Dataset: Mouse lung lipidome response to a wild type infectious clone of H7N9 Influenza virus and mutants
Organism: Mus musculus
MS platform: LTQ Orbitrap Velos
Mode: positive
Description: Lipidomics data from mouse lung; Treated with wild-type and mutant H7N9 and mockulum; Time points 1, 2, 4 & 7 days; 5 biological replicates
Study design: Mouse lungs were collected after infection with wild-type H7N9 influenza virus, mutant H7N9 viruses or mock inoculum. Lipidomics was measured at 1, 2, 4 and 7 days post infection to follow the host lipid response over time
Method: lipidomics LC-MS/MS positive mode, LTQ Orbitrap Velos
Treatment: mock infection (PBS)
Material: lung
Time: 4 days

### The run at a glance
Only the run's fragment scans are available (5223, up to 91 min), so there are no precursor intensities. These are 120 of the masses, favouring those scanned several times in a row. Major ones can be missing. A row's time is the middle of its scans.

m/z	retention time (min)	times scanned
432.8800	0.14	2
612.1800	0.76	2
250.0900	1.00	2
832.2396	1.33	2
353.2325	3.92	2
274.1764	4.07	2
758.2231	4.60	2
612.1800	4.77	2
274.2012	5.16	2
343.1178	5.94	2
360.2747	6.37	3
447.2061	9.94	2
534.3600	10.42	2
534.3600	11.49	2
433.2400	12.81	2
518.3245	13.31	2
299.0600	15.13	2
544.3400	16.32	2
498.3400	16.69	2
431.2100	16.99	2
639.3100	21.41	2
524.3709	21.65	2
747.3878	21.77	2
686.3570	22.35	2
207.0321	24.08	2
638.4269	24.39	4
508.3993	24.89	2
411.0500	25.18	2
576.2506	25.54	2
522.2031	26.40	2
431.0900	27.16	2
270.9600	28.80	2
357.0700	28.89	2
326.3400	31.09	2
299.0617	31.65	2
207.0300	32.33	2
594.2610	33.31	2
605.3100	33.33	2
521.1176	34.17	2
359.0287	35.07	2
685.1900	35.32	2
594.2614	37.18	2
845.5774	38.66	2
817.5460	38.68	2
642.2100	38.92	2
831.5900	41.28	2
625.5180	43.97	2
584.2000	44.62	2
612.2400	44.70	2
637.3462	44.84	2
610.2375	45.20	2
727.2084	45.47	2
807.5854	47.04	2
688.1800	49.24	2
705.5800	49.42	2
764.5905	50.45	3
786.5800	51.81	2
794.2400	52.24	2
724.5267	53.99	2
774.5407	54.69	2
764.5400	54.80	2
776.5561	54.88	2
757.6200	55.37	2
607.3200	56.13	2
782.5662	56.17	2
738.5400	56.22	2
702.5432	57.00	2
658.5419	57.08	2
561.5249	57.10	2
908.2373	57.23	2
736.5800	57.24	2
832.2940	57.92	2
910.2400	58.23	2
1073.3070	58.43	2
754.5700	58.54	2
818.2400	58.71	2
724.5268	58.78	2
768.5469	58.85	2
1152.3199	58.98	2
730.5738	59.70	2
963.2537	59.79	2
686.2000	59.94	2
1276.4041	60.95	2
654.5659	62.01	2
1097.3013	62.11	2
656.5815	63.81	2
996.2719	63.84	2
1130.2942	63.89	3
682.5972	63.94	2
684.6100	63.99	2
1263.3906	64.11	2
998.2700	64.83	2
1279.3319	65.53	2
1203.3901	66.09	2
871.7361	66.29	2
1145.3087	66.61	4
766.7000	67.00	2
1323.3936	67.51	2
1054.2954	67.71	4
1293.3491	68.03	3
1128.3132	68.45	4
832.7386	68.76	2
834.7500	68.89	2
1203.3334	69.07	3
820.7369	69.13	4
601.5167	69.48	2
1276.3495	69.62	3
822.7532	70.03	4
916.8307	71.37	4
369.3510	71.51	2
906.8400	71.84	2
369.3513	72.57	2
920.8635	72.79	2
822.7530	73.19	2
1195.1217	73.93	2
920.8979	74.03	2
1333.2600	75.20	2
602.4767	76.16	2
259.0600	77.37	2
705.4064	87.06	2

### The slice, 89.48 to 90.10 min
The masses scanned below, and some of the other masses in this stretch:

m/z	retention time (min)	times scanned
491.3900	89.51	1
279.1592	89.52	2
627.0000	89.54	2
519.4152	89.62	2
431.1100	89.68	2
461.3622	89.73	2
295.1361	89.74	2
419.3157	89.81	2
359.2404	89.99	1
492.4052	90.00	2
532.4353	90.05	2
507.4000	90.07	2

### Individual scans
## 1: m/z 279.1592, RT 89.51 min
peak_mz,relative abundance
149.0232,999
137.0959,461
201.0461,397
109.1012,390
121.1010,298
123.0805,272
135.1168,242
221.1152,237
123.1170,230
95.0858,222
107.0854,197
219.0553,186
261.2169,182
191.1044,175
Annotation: Ion C16H23O4+, likely [M+H]+ of C16H22O4; structure open. Estimated probability 0.84.
Fragment ions:
- 149.0232 C8H5O3+ loss of C8H18O
- 137.0959 C9H13O+ loss of C7H10O3
- 135.1168 C10H15+ loss of C6H8O4
- 123.1170 C9H15+ loss of C7H8O4
- 123.0805 C8H11O+ loss of C8H12O3
- 121.1010 C9H13+ loss of C7H10O4
- 109.1012 C8H13+ loss of C8H10O4
- 107.0854 C8H11+ loss of C8H12O4
- 95.0858 C7H11+ loss of C9H12O4
Possible structures for C16H22O4 [M+H]+ (probability):
- 20% Dibutyl phthalate, CCCCOC(=O)c1ccccc1C(=O)OCCCC
- 10% Diisobutyl phthalate, CC(C)COC(=O)c1ccccc1C(=O)OCC(C)C
- 5% MEHP, CCCCC(CC)COC(=O)c1ccccc1C(=O)O
- 4% Octyl hydrogen phthalate, CCCCCCCCOC(=O)c1ccccc1C(=O)O
- 61% none of these

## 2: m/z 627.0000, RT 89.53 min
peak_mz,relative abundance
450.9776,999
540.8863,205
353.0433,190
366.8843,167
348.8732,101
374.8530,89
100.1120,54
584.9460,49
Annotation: Likely inorganic or metal-containing ion. Estimated probability 0.80.

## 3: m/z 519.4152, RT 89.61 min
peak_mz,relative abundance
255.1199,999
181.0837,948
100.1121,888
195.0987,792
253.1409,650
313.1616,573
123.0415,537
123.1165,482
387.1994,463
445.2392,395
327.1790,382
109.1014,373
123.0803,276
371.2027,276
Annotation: Fragments with one fitting formula: 123.1165 C9H15+, 109.1014 C8H13+, 100.1121 C6H14N+.

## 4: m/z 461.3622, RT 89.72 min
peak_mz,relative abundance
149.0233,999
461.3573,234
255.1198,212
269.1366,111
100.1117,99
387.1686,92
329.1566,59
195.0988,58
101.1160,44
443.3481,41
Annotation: Ion C29H49O4+, likely [M+H]+ of C29H48O4; structure open. A better scan would help confirm this. Estimated probability 0.86.
Fragment ions:
- 149.0233 C8H5O3+
Possible structures for C29H48O4 [M+H]+ (probability):
- 13% 1-O-decyl 2-O-undecyl benzene-1,2-dicarboxylate, CCCCCCCCCCCOC(=O)c1ccccc1C(=O)OCCCCCCCCCC
- 8% 2-henicosoxycarbonylbenzoic acid, CCCCCCCCCCCCCCCCCCCCCOC(=O)c1ccccc1C(=O)O
- 79% none of these

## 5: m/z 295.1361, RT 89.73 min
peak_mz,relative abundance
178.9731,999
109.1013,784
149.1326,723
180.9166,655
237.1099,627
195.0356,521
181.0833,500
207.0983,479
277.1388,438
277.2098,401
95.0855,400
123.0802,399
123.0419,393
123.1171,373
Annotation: Likely siloxane background ion. A better scan would help confirm this. Estimated probability 0.93.

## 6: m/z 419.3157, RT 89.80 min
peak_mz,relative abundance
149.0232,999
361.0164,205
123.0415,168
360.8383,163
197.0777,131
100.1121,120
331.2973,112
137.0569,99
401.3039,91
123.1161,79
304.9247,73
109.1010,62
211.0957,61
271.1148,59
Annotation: [M+H]+ of C26H42O4; a weak lead is Diisononyl phthalate, CC(C)CCCCCCOC(=O)c1ccccc1C(=O)OCCCCCCC(C)C or something close to it. Estimated probability 0.55.
Fragment ions:
- 401.3039 C26H41O3+ loss of H2O
- 211.0957 C11H15O4+
- 149.0232 C8H5O3+
- 123.1161 C9H15+
- 109.1010 C8H13+
Possible structures for C26H42O4 [M+H]+ (probability):
- 50% Diisononyl phthalate, CC(C)CCCCCCOC(=O)c1ccccc1C(=O)OCCCCCCC(C)C
- 50% none of these

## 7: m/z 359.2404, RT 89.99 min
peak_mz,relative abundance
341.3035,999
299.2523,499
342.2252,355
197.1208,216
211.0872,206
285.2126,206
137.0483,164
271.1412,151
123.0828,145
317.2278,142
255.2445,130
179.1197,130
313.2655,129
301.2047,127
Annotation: Unknown.

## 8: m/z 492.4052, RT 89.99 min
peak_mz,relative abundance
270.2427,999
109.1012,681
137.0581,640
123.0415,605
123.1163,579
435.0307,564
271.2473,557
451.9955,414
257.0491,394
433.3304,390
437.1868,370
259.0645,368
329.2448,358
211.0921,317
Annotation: Tentative composition C30H54NO4+.

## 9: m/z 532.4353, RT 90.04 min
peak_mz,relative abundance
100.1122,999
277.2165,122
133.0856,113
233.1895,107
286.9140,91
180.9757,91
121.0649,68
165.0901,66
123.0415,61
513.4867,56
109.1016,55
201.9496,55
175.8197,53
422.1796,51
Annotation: Tentative formulas, best first: C33H58NO4+ 0.74. Assuming C33H58NO4+: assigned product ions: 277.2165 C18H29O2+, 233.1895 C16H25O+, 165.0901 C10H13O2+, 121.0649 C8H9O+, 109.1016 C8H13+, 100.1122 C6H14N+.

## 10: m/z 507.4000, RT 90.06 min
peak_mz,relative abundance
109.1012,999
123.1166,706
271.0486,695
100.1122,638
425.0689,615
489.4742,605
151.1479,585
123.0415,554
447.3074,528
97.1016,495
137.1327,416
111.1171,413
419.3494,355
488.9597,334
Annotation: Fragments with one fitting formula: 151.1479 C11H19+, 137.1327 C10H17+, 123.1166 C9H15+, 111.1171 C8H15+, 109.1012 C8H13+, 100.1122 C6H14N+, 97.1016 C7H13+.

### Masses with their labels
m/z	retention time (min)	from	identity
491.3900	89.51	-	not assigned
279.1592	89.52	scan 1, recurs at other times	probably C16H22O4 [M+H]+ (perhaps background, or a peak's tail)
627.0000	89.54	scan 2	probably an inorganic or metal-containing ion
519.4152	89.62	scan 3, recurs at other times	not assigned (perhaps background, or a peak's tail)
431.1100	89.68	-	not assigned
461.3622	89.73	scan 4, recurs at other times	probably C29H48O4 [M+H]+ (perhaps background, or a peak's tail)
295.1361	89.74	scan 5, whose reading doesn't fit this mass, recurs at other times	not assigned (perhaps background, or a peak's tail)
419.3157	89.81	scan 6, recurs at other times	tentatively Diisononyl phthalate or an isomer, C26H42O4 [M+H]+, usually a lab contaminant (perhaps background, or a peak's tail)
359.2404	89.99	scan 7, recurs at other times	not assigned (perhaps background, or a peak's tail)
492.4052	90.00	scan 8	tentatively C30H54NO4+
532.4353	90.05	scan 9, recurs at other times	not assigned (perhaps background, or a peak's tail)
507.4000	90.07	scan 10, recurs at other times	not assigned (perhaps background, or a peak's tail)